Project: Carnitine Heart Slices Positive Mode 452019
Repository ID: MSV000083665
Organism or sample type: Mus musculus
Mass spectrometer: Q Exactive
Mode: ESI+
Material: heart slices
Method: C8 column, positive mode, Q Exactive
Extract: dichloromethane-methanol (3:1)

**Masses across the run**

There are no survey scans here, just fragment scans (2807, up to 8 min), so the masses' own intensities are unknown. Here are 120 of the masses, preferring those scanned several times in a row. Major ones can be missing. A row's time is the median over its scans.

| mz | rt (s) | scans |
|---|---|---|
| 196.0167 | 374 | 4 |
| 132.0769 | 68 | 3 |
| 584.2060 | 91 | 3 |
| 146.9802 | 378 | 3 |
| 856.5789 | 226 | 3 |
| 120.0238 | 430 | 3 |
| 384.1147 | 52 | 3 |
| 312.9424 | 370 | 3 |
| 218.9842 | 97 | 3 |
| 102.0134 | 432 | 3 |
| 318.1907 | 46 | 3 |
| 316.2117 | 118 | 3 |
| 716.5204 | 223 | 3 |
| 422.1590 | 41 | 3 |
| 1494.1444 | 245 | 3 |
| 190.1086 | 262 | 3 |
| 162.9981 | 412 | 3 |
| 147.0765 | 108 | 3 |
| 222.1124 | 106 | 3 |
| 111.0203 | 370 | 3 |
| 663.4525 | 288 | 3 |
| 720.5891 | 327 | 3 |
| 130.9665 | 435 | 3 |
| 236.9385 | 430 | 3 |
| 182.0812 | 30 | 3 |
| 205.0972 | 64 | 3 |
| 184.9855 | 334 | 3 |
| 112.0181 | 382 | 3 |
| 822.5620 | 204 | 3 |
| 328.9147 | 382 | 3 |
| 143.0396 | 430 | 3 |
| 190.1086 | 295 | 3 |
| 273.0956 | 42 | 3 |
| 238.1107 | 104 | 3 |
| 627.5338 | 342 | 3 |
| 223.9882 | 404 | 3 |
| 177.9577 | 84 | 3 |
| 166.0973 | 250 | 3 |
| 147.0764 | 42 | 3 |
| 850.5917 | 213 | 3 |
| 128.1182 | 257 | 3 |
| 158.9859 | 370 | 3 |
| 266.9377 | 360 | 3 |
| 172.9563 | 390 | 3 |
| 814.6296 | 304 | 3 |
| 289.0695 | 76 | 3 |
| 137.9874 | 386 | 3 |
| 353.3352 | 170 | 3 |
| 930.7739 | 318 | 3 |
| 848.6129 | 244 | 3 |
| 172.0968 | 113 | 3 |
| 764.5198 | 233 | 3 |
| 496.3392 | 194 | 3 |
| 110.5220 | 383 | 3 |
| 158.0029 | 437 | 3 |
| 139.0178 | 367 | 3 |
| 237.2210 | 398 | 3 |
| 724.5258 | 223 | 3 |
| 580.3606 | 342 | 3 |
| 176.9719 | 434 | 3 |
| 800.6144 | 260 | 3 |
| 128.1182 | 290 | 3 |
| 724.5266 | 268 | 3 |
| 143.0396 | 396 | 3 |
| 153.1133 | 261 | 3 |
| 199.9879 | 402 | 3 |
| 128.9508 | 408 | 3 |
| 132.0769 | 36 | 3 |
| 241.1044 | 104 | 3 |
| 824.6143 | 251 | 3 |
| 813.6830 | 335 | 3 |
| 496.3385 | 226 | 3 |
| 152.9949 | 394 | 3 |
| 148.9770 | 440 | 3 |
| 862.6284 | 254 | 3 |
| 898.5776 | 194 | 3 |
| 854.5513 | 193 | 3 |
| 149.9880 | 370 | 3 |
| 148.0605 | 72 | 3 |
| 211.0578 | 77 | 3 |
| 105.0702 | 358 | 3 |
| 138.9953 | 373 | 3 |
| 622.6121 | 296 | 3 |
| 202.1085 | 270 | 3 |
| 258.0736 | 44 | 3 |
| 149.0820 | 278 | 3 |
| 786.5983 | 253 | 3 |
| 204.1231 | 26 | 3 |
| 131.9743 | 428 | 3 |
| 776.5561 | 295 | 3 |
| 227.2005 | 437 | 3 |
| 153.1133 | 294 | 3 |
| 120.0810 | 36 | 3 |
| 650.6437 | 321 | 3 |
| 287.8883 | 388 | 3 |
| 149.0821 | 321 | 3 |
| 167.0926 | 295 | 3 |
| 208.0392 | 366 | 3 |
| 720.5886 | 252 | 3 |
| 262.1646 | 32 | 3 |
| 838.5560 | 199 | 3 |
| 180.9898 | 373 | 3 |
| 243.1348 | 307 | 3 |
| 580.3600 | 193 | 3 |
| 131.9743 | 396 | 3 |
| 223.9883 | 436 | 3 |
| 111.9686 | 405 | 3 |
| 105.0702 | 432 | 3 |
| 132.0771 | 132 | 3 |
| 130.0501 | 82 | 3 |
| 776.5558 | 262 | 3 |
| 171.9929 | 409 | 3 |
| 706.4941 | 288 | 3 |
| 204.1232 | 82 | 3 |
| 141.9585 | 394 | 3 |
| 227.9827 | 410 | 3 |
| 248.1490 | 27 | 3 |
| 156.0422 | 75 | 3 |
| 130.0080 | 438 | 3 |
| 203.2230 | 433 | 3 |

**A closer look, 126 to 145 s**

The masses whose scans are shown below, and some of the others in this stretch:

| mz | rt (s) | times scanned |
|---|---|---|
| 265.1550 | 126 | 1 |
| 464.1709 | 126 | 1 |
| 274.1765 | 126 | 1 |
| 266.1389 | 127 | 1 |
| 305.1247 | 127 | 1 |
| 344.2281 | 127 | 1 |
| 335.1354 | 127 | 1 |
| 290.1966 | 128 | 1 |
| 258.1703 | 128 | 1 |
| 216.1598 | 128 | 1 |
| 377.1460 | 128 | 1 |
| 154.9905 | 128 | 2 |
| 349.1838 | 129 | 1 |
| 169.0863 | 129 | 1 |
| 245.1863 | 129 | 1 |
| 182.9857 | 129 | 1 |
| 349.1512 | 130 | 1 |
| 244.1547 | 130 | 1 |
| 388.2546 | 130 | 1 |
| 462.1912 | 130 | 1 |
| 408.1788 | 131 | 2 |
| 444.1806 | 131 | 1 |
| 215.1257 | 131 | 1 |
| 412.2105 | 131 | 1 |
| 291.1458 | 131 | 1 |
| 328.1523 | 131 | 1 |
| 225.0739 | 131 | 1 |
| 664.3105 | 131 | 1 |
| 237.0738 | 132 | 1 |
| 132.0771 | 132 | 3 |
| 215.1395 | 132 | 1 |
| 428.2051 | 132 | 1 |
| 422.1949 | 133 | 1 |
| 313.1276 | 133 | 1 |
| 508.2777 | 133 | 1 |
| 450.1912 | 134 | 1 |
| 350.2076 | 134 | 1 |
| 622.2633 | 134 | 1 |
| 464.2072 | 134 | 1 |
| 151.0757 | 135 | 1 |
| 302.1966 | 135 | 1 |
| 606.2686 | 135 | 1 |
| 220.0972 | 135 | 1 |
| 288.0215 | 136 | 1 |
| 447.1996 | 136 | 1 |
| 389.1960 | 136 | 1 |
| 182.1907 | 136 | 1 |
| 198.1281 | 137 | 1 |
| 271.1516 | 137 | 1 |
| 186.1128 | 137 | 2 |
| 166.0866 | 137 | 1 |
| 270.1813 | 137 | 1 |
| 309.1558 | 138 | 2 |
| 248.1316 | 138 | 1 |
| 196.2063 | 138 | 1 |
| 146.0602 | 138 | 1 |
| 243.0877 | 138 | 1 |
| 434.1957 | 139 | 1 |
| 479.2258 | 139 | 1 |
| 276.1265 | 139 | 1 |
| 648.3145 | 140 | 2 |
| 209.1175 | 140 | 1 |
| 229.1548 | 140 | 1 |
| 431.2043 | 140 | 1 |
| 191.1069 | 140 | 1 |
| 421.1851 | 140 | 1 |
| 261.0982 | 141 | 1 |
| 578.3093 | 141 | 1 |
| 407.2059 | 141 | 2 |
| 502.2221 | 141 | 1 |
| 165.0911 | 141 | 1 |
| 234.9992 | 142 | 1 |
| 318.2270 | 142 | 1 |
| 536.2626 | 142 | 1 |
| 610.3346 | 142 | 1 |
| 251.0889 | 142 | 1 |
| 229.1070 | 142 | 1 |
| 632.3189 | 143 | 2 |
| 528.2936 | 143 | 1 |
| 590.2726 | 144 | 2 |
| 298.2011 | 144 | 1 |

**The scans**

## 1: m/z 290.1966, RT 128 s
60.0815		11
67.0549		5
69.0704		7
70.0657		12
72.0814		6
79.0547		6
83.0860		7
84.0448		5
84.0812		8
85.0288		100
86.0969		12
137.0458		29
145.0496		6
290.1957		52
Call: [M+H]+ of CAR 7:0;O, C14H27NO5 (rule-based lipid annotation).
Assigned peaks:
  290.1957 C14H28NO5+ (precursor)
  145.0496 C6H9O4+
  137.0458 C4H9O5+
  86.0969 C5H12N+
  85.0288 C4H5O2+
  84.0812 C5H10N+
  84.0448 C4H6NO+
  83.0860 C6H11+
  79.0547 C6H7+
  72.0814 C4H10N+
  70.0657 C4H8N+
  69.0704 C5H9+
  67.0549 C5H7+
  60.0815 C3H10N+

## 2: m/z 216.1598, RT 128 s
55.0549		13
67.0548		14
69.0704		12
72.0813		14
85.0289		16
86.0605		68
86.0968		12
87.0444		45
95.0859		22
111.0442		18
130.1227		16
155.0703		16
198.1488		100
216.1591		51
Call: C11H22NO3+; most likely C11H21NO3 as [M+H]+. No structure assigned. Confidence 0.79.
Assigned peaks:
  216.1591 C11H22NO3+ (precursor)
  198.1488 C11H20NO2+ loss of H2O
  130.1227 C7H16NO+ loss of C4H6O2
  111.0442 C6H7O2+
  95.0859 C7H11+
  87.0444 C4H7O2+
  86.0968 C5H12N+
  86.0605 C4H8NO+
  85.0289 C4H5O2+
  72.0813 C4H10N+
  69.0704 C5H9+
  67.0548 C5H7+
  55.0549 C4H7+

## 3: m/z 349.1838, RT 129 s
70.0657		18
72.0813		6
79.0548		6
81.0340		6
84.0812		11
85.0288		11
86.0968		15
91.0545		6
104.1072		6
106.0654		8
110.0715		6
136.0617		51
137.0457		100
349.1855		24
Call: By mass alone: 110.0715 C5H8N3+, 106.0654 C7H8N+, 104.1072 C5H14NO+, 91.0545 C7H7+, 86.0968 C5H12N+, 85.0288 C4H5O2+, 84.0812 C5H10N+, 81.0340 C5H5O+, 79.0548 C6H7+, 72.0813 C4H10N+, 70.0657 C4H8N+. No confident formula. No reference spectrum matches.

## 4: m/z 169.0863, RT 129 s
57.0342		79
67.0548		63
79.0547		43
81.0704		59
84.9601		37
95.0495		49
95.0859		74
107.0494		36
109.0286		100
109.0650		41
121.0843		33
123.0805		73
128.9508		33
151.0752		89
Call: Ion formula C9H13O3+; adduct and structure open. Confidence 0.92.
Assigned peaks:
  151.0752 C9H11O2+ loss of H2O
  123.0805 C8H11O+ loss of CH2O2
  109.0650 C7H9O+ loss of C2H4O2
  109.0286 C6H5O2+ loss of C3H8O
  107.0494 C7H7O+ loss of C2H6O2
  95.0859 C7H11+ loss of C2H2O3
  95.0495 C6H7O+ loss of C3H6O2
  81.0704 C6H9+ loss of C3H4O3
  79.0547 C6H7+ loss of C3H6O3
  67.0548 C5H7+
  57.0342 C3H5O+

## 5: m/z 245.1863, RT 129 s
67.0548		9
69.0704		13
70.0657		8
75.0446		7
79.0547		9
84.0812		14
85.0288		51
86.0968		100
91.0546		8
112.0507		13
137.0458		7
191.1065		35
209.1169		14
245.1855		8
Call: C12H25N2O3+; most likely C12H24N2O3 as [M+H]+. No structure assigned. This scan alone may not settle the call. Confidence 0.70.
Assigned peaks:
  245.1855 C12H25N2O3+ (precursor)
  91.0546 C7H7+
  86.0968 C5H12N+
  85.0288 C4H5O2+
  84.0812 C5H10N+
  79.0547 C6H7+
  75.0446 C3H7O2+
  70.0657 C4H8N+
  69.0704 C5H9+
  67.0548 C5H7+

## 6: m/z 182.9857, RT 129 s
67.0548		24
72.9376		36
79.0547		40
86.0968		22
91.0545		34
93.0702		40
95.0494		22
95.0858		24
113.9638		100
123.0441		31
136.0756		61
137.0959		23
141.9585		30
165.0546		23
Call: Reads as iron adduct ion (FeC5H7N2O2+). This scan alone may not settle the call. Confidence 0.90.

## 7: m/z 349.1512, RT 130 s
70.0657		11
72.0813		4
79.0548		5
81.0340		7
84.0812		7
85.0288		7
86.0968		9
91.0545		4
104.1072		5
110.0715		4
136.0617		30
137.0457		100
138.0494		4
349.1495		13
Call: By mass alone: 86.0968 C5H12N+, 85.0288 C4H5O2+, 84.0812 C5H10N+, 81.0340 C5H5O+, 70.0657 C4H8N+. No confident formula. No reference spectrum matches.

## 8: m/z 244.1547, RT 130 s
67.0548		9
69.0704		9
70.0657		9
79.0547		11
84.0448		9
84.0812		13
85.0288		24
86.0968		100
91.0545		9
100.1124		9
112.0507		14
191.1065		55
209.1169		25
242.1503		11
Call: By mass alone: 100.1124 C6H14N+, 86.0968 C5H12N+, 85.0288 C4H5O2+, 84.0812 C5H10N+, 84.0448 C4H6NO+, 79.0547 C6H7+, 70.0657 C4H8N+, 69.0704 C5H9+, 67.0548 C5H7+. Tentative formulas, best first: C12H22NO4+ 0.40. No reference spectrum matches.

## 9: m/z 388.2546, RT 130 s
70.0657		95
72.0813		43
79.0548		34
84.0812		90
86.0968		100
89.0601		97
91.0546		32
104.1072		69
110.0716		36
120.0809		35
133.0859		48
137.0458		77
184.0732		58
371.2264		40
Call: Tentative formulas, best first: C17H34N5O5+ 0.87. If right, neutral C17H33N5O5, [M+H]+. Under C17H34N5O5+: assigned product ions: 120.0809 C8H10N+, 110.0716 C5H8N3+, 104.1072 C5H14NO+, 91.0546 C7H7+, 86.0968 C5H12N+, 84.0812 C5H10N+, 79.0548 C6H7+, 72.0813 C4H10N+, 70.0657 C4H8N+. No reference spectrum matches.

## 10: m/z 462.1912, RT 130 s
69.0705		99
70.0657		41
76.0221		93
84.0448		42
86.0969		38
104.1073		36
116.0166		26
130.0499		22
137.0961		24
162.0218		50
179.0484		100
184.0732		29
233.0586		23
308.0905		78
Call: By mass alone: 130.0499 C5H8NO3+, 104.1073 C5H14NO+, 86.0969 C5H12N+, 84.0448 C4H6NO+, 70.0657 C4H8N+, 69.0705 C5H9+. No confident formula. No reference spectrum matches. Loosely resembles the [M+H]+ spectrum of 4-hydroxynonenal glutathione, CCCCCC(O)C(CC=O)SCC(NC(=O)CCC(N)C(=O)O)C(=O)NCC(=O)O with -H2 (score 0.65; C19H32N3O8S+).

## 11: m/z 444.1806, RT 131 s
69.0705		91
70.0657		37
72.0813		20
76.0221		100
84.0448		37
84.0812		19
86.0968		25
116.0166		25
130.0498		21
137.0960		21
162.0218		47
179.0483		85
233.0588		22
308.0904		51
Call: C19H30N3O7S+; most likely C19H29N3O7S as [M+H]+. No structure assigned. Confidence 0.82.
Assigned peaks:
  137.0960 C9H13O+
  130.0498 C5H8NO3+
  116.0166 C4H6NOS+
  86.0968 C5H12N+
  84.0812 C5H10N+
  84.0448 C4H6NO+
  76.0221 C2H6NS+
  72.0813 C4H10N+
  70.0657 C4H8N+
  69.0705 C5H9+
Candidates for C19H29N3O7S [M+H]+, with the chance of each:
  20% CCCCC=CC=CC(=O)NC(CCC(=O)NC(CS)C(=O)NCC(=O)O)C(=O)O (in silico)
  80% none of these

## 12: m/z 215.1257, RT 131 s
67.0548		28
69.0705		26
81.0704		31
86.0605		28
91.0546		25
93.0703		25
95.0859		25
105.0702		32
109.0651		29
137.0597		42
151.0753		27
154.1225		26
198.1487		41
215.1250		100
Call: No confident formula. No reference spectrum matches.

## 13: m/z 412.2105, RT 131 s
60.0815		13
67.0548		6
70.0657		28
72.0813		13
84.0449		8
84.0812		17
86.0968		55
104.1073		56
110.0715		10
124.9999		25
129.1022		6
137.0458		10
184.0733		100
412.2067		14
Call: Tentatively the lipid LPC 9:1;O (C17H34NO8P, [M+H]+). Confidence 0.71.
Assigned peaks:
  412.2067 C17H35NO8P+ (precursor)
  137.0458 C4H9O5+
  124.9999 C2H6O4P+
  104.1073 C5H14NO+
  86.0968 C5H12N+
  84.0812 C5H10N+
  84.0449 C4H6NO+
  72.0813 C4H10N+
  70.0657 C4H8N+
  67.0548 C5H7+
  60.0815 C3H10N+

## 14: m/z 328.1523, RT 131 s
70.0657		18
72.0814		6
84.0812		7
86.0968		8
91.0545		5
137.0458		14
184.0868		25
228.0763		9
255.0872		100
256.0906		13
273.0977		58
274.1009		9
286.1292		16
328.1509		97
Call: Elutes with scan 1, and the two masses fit one molecule, C14H27NO5, as [M+H]+ there and [M+K]+ here. From this scan alone: By mass alone: 91.0545 C7H7+, 86.0968 C5H12N+, 84.0812 C5H10N+, 72.0814 C4H10N+, 70.0657 C4H8N+. No confident formula. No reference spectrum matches.

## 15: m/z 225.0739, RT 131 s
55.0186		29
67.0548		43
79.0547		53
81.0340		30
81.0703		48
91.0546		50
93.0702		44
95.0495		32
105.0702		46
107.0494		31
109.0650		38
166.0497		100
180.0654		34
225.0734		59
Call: By mass alone: 109.0650 C7H9O+, 95.0495 C6H7O+, 93.0702 C7H9+, 81.0703 C6H9+, 81.0340 C5H5O+, 79.0547 C6H7+, 67.0548 C5H7+, 55.0186 C3H3O+. No confident formula. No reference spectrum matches.

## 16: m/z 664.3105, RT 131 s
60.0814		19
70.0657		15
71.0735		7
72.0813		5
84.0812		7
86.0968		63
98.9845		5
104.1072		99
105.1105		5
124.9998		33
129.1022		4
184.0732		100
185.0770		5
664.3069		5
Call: By mass alone: 104.1072 C5H14NO+, 86.0968 C5H12N+, 84.0812 C5H10N+, 72.0813 C4H10N+, 70.0657 C4H8N+, 60.0814 C3H10N+. No confident formula. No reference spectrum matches.

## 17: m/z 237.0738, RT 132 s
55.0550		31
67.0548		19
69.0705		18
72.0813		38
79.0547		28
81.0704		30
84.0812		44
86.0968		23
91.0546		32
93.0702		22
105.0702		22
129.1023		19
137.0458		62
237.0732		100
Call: By mass alone: 105.0702 C8H9+, 93.0702 C7H9+, 91.0546 C7H7+, 86.0968 C5H12N+, 84.0812 C5H10N+, 81.0704 C6H9+, 79.0547 C6H7+, 72.0813 C4H10N+, 69.0705 C5H9+, 67.0548 C5H7+, 55.0550 C4H7+. No confident formula. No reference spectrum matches.

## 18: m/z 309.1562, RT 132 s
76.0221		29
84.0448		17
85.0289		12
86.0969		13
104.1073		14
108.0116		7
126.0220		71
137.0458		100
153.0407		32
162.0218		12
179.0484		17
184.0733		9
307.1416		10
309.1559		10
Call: By mass alone: 104.1073 C5H14NO+, 86.0969 C5H12N+, 85.0289 C4H5O2+, 84.0448 C4H6NO+. No confident formula. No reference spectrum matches.

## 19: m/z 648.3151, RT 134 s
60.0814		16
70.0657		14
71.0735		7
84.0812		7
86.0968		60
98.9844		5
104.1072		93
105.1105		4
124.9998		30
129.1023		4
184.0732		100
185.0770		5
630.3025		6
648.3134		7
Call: By mass alone: 104.1072 C5H14NO+, 86.0968 C5H12N+, 84.0812 C5H10N+, 70.0657 C4H8N+, 60.0814 C3H10N+. No confident formula. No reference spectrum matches.

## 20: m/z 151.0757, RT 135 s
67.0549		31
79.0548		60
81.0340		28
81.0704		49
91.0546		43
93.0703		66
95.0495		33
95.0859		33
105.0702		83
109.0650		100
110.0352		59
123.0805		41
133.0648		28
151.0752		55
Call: Ion formula C9H11O2+; adduct and structure open. Confidence 0.92.
Assigned peaks:
  151.0752 C9H11O2+ (precursor)
  133.0648 C9H9O+ loss of H2O
  123.0805 C8H11O+ loss of CO
  109.0650 C7H9O+ loss of C2H2O
  105.0702 C8H9+ loss of CH2O2
  95.0859 C7H11+ loss of C2O2
  95.0495 C6H7O+ loss of C3H4O
  93.0703 C7H9+ loss of C2H2O2
  91.0546 C7H7+ loss of C2H4O2
  81.0704 C6H9+ loss of C3H2O2
  81.0340 C5H5O+ loss of C4H6O
  79.0548 C6H7+ loss of C3H4O2
  67.0549 C5H7+ loss of C4H4O2

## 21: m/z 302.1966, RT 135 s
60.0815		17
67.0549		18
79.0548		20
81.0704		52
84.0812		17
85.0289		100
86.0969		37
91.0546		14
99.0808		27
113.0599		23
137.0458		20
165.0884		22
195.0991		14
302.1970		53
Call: acylcarnitine; CAR 8:1;O; C15H27NO5; [M+H]+.
Assigned peaks:
  302.1970 C15H28NO5+ (precursor)
  137.0458 C4H9O5+
  113.0599 C6H9O2+
  99.0808 C6H11O+
  91.0546 C7H7+
  86.0969 C5H12N+
  85.0289 C4H5O2+
  84.0812 C5H10N+
  81.0704 C6H9+
  79.0548 C6H7+
  67.0549 C5H7+
  60.0815 C3H10N+

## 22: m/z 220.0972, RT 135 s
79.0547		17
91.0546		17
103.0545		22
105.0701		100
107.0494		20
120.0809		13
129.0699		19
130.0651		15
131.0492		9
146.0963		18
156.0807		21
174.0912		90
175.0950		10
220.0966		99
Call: Ion formula C12H14NO3+; adduct and structure open. Confidence 0.99. Class: Carboxylic acids and derivatives.
Assigned peaks:
  220.0966 C12H14NO3+ (precursor)
  174.0912 C11H12NO+ loss of CH2O2
  156.0807 C11H10N+ loss of CH2O2 + H2O
  146.0963 C10H12N+ loss of C2H2O3
  131.0492 C9H7O+ loss of C3H7NO2
  130.0651 C9H8N+ loss of C3H6O3
  129.0699 C10H9+ loss of C2H5NO3
  120.0809 C8H10N+
  107.0494 C7H7O+
  105.0701 C8H9+
  103.0545 C8H7+
  91.0546 C7H7+
  79.0547 C6H7+

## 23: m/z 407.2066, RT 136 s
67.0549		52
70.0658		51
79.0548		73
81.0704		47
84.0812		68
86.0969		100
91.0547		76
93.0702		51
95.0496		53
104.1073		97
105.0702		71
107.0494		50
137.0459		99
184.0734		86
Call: By mass alone: 107.0494 C7H7O+, 105.0702 C8H9+, 104.1073 C5H14NO+, 95.0496 C6H7O+, 93.0702 C7H9+, 91.0547 C7H7+, 86.0969 C5H12N+, 84.0812 C5H10N+, 81.0704 C6H9+, 79.0548 C6H7+, 70.0658 C4H8N+, 67.0549 C5H7+. Tentative formulas, best first: C23H27N4O3+ 0.34. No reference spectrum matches.

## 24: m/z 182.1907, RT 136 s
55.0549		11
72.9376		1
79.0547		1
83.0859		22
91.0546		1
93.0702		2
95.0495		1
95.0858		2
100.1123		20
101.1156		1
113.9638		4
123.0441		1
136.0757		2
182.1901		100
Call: Ion formula C12H24N+; adduct and structure open. Confidence 1.00. Class: Organonitrogen compounds.
Assigned peaks:
  182.1901 C12H24N+ (precursor)
  100.1123 C6H14N+ loss of C6H10
  95.0858 C7H11+ loss of C5H13N
  93.0702 C7H9+
  83.0859 C6H11+ loss of C6H13N
  79.0547 C6H7+
  55.0549 C4H7+

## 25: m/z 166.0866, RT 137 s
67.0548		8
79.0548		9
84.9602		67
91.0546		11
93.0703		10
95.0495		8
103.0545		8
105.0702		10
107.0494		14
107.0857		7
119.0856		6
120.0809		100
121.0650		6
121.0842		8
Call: C9H12NO2+; most likely C9H11NO2 as [M+H]+. No structure assigned. Confidence 0.95.
Assigned peaks:
  121.0650 C8H9O+ loss of CH3NO
  120.0809 C8H10N+ loss of CH2O2
  107.0857 C8H11+ loss of CHNO2
  107.0494 C7H7O+ loss of C2H5NO
  105.0702 C8H9+ loss of CH3NO2
  103.0545 C8H7+ loss of CH5NO2
  95.0495 C6H7O+ loss of C3H5NO
  93.0703 C7H9+ loss of C2H3NO2
  91.0546 C7H7+ loss of C2H5NO2
  79.0548 C6H7+ loss of C3H5NO2
  67.0548 C5H7+ loss of C4H5NO2
Candidates for C9H11NO2 [M+H]+, with the chance of each:
  40% Phenylalanine, NC(Cc1ccccc1)C(=O)O
  60% none of these

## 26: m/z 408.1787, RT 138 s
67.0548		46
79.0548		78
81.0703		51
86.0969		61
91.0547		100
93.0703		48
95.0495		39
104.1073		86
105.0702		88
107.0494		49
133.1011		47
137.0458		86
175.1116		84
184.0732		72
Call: Formula only (level 4): C17H22FN7O4, [M+H]+.
Assigned peaks:
  137.0458 C5H5N4O+
  133.1011 C10H13+
  107.0494 C7H7O+
  105.0702 C8H9+
  104.1073 C5H14NO+
  95.0495 C6H7O+
  86.0969 C5H12N+
  81.0703 C6H9+
  67.0548 C5H7+

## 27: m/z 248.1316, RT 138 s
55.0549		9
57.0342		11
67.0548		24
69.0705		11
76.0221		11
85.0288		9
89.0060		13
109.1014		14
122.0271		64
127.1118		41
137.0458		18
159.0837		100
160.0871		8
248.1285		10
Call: C11H22NO3S+; most likely C11H21NO3S as [M+H]+. No structure assigned. Confidence 0.97. Class: Carboxylic acids and derivatives.
Assigned peaks:
  159.0837 C8H15OS+ loss of C3H7NO2
  127.1118 C8H15O+
  122.0271 C3H8NO2S+
  109.1014 C8H13+
  89.0060 C3H5OS+
  85.0288 C4H5O2+
  76.0221 C2H6NS+
  69.0705 C5H9+
  67.0548 C5H7+
  57.0342 C3H5O+
  55.0549 C4H7+
Candidates for C11H21NO3S [M+H]+, with the chance of each:
  16% CCCCCC(=O)CCSCC(N)C(=O)O (in silico)
  84% none of these

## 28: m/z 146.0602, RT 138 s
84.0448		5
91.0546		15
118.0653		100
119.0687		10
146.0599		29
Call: Ion formula C9H8NO+; adduct and structure open. Confidence 1.00.
Assigned peaks:
  146.0599 C9H8NO+ (precursor)
  118.0653 C8H8N+ loss of CO
  91.0546 C7H7+ loss of C2HNO

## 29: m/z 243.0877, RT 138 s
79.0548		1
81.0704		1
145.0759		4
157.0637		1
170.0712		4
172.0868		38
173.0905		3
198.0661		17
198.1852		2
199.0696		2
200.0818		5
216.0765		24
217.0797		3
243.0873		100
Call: [M+H]+ of lumichrome (C12H10N4O2); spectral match. O=c1[nH]c(=O)[nH]c2nc3cc(C)c(C)cc3nc12. Belongs to Organoheterocyclic compounds > Pteridines and derivatives.
Assigned peaks:
  243.0873 C12H11N4O2+ (precursor)
  216.0765 C11H10N3O2+ loss of HCN
  200.0818 C11H10N3O+ loss of HNCO
  198.0661 C11H8N3O+ loss of CH3NO
  172.0868 C10H10N3+ loss of C2HNO2
  170.0712 C10H8N3+ loss of C2H3NO2
  145.0759 C9H9N2+ loss of C3H2N2O2

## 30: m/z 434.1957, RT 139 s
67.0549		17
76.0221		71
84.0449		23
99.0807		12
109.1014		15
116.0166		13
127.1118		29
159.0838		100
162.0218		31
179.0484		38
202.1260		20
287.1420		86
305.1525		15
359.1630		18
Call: C18H32N3O7S+; most likely C18H31N3O7S as [M+H]+. No structure assigned. Confidence 0.97. Class: Carboxylic acids and derivatives.
Assigned peaks:
  359.1630 C16H27N2O5S+ loss of C2H5NO2
  305.1525 C13H25N2O4S+
  287.1420 C13H23N2O3S+
  202.1260 C10H20NOS+
  179.0484 C5H11N2O3S+
  162.0218 C5H8NO3S+
  159.0838 C8H15OS+
  127.1118 C8H15O+
  116.0166 C4H6NOS+
  109.1014 C8H13+
  99.0807 C6H11O+
  84.0449 C4H6NO+
  76.0221 C2H6NS+
  67.0549 C5H7+
Candidates for C18H31N3O7S [M+H]+, with the chance of each:
  21% CCCCCC(=O)CCSCC(NC(=O)CCC(N)C(=O)O)C(=O)NCC(=O)O (in silico)
  79% none of these

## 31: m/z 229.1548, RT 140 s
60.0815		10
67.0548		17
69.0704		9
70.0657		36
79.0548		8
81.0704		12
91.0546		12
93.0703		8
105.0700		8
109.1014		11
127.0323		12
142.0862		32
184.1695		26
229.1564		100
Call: Ion formula probably C11H21N2O3+. Confidence 0.55.
Assigned peaks:
  229.1564 C11H21N2O3+ (precursor)
  142.0862 C7H12NO2+ loss of C4H9NO
  109.1014 C8H13+
  105.0700 C8H9+
  93.0703 C7H9+
  91.0546 C7H7+
  81.0704 C6H9+
  79.0548 C6H7+
  70.0657 C4H8N+
  69.0704 C5H9+
  67.0548 C5H7+
  60.0815 C3H10N+

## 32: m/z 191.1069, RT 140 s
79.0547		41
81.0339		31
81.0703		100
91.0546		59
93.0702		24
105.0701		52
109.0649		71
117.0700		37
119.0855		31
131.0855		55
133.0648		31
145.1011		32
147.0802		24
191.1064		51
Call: Ion formula C12H15O2+; adduct and structure open. Confidence 0.92.
Assigned peaks:
  191.1064 C12H15O2+ (precursor)
  147.0802 C10H11O+ loss of C2H4O
  145.1011 C11H13+ loss of CH2O2
  133.0648 C9H9O+ loss of C3H6O
  131.0855 C10H11+ loss of C2H4O2
  119.0855 C9H11+ loss of C3H4O2
  117.0700 C9H9+ loss of C3H6O2
  109.0649 C7H9O+ loss of C5H6O
  105.0701 C8H9+ loss of C4H6O2
  93.0702 C7H9+ loss of C5H6O2
  91.0546 C7H7+
  81.0703 C6H9+
  81.0339 C5H5O+
  79.0547 C6H7+

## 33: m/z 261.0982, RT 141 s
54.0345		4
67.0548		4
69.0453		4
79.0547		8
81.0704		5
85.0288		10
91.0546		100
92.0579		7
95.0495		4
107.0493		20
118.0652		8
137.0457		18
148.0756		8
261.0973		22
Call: Level 3: C12H12N4O3 | [M+H]+ | Benznidazole or isomer | O=C(Cn1ccnc1[N+](=O)[O-])NCc1ccccc1. Belongs to Organic 1,3-dipolar compounds > Allyl-type 1,3-dipolar organic compounds.
Assigned peaks:
  261.0973 C12H13N4O3+ (precursor)
  148.0756 C9H10NO+
  118.0652 C8H8N+
  107.0493 C7H7O+
  95.0495 C6H7O+
  91.0546 C7H7+
  79.0547 C6H7+
  69.0453 C3H5N2+
  54.0345 C3H4N+

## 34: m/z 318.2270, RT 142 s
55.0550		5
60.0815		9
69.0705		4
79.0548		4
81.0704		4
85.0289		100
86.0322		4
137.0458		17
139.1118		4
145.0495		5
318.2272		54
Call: [M+H]+ of CAR 9:0;O, C16H31NO5 (rule-based lipid annotation).
Assigned peaks:
  318.2272 C16H32NO5+ (precursor)
  145.0495 C6H9O4+
  137.0458 C4H9O5+
  85.0289 C4H5O2+
  81.0704 C6H9+
  60.0815 C3H10N+
  55.0550 C4H7+

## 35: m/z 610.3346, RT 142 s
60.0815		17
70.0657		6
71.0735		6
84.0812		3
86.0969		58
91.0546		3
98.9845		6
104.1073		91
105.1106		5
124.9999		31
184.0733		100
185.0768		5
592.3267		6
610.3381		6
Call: C28H53NO11P+; most likely C28H52NO11P as [M+H]+. No structure assigned. Confidence 0.92.
Assigned peaks:
  610.3381 C28H53NO11P+ (precursor)
  592.3267 C28H51NO10P+ loss of H2O
  124.9999 C2H6O4P+
  104.1073 C5H14NO+
  98.9845 H4O4P+
  86.0969 C5H12N+
  70.0657 C4H8N+
  60.0815 C3H10N+
Candidates for C28H52NO11P [M+H]+, with the chance of each:
  20% CCCCCC(O)C=CC1OC(O)CC(O)C1CC=CCCCC(=O)OC(CO)COP(=O)([O-])OCC[N+](C)(C)C (in silico)
  80% none of these

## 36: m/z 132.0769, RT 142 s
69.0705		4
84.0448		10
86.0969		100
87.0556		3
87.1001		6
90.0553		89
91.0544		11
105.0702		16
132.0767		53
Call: Ion formula C4H10N3O2+; adduct and structure open. Possibly formed in the source.

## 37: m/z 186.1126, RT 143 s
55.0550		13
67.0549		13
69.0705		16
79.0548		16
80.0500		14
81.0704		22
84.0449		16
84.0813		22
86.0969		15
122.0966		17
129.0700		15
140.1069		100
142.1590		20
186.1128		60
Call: C9H16NO3+; most likely C9H15NO3 as [M+H]+. No structure assigned. Confidence 0.91.
Assigned peaks:
  186.1128 C9H16NO3+ (precursor)
  140.1069 C8H14NO+ loss of CH2O2
  122.0966 C8H12N+ loss of CH2O2 + H2O
  86.0969 C5H12N+
  84.0813 C5H10N+
  84.0449 C4H6NO+
  81.0704 C6H9+
  80.0500 C5H6N+
  79.0548 C6H7+
  69.0705 C5H9+
  67.0549 C5H7+
  55.0550 C4H7+

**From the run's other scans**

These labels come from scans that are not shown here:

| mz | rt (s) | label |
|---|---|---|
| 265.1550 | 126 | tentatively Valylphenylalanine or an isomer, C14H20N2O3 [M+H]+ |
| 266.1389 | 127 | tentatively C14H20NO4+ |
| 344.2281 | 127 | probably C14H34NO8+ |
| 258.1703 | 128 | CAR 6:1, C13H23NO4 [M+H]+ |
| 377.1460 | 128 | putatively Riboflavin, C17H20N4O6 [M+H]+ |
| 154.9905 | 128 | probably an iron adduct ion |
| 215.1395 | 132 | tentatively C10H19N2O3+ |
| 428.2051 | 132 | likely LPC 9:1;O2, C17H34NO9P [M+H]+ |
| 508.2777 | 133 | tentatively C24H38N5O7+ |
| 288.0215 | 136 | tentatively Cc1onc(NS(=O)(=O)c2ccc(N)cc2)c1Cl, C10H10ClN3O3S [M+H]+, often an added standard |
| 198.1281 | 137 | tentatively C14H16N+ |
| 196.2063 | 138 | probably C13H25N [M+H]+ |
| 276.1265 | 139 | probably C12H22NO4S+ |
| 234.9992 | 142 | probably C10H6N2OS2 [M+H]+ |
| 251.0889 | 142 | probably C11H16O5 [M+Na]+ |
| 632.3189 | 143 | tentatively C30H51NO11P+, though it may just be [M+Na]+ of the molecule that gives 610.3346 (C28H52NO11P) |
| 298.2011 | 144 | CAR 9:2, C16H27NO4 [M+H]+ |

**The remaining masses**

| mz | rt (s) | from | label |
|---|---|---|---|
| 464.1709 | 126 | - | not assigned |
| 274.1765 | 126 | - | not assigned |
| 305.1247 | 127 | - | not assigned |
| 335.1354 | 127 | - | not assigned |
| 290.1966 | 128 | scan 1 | CAR 7:0;O, C14H27NO5 [M+H]+ |
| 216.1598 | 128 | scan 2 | probably C11H21NO3 [M+H]+ |
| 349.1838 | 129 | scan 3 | not assigned |
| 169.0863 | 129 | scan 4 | C9H13O3+ |
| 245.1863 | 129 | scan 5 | probably C12H24N2O3 [M+H]+ |
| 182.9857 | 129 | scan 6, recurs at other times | probably an iron adduct ion (perhaps background, or a peak's tail) |
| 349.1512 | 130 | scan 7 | not assigned |
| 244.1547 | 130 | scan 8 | not assigned |
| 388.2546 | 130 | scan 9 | not assigned |
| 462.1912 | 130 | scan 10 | not assigned |
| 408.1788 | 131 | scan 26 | probably C17H22FN7O4 [M+H]+ |
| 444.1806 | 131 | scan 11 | probably C19H29N3O7S [M+H]+ |
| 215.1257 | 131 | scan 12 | not assigned |
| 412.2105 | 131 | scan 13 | tentatively LPC 9:1;O, C17H34NO8P [M+H]+ |
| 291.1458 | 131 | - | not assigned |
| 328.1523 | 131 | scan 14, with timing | probably [M+K]+ of the molecule that gives 290.1966 (CAR 7:0;O) |
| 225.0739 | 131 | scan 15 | not assigned |
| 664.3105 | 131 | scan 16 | not assigned |
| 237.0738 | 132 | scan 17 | not assigned |
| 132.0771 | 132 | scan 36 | probably C4H10N3O2+ |
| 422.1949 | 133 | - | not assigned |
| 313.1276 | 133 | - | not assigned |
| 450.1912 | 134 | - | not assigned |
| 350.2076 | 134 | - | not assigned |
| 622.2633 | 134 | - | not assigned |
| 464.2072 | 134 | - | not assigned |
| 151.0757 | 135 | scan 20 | C9H11O2+ |
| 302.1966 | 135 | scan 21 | CAR 8:1;O, C15H27NO5 [M+H]+ |
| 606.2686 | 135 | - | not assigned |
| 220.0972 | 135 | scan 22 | C12H14NO3+ |
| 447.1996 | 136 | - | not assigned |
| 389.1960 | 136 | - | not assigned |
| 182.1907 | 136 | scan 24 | C12H24N+ |
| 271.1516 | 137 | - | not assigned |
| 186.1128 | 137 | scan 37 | probably C9H15NO3 [M+H]+ |
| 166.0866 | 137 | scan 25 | probably C9H11NO2 [M+H]+ |
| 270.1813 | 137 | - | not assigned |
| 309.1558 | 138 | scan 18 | not assigned |
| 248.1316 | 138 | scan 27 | probably C11H21NO3S [M+H]+ |
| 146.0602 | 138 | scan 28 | C9H8NO+ |
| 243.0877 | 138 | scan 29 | putatively lumichrome, C12H10N4O2 [M+H]+ |
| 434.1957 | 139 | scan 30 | probably C18H31N3O7S [M+H]+ |
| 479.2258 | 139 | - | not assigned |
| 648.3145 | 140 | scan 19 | not assigned |
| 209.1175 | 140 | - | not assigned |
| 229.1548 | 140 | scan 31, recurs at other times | tentatively C11H21N2O3+ (perhaps background, or a peak's tail) |
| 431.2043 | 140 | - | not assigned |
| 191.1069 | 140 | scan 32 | C12H15O2+ |
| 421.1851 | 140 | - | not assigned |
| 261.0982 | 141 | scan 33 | tentatively Benznidazole or an isomer, C12H12N4O3 [M+H]+ |
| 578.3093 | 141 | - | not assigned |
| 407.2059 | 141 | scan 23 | not assigned |
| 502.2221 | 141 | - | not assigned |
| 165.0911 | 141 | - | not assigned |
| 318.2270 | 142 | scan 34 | CAR 9:0;O, C16H31NO5 [M+H]+ |
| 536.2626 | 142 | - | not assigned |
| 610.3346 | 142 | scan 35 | probably C28H52NO11P [M+H]+ |
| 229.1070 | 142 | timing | probably [M+H]+ of the molecule that gives 251.0889 (C11H16O5) |
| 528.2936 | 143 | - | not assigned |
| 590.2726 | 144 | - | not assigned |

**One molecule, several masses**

- At 128 s, 2 masses probably come from one molecule, CAR 7:0;O (C14H27NO5): 290.1966 [M+H]+ and 328.1523 [M+K]+.
- At 142 s, 2 masses probably come from one molecule, C11H16O5: 251.0889 [M+Na]+ and 229.1070 [M+H]+.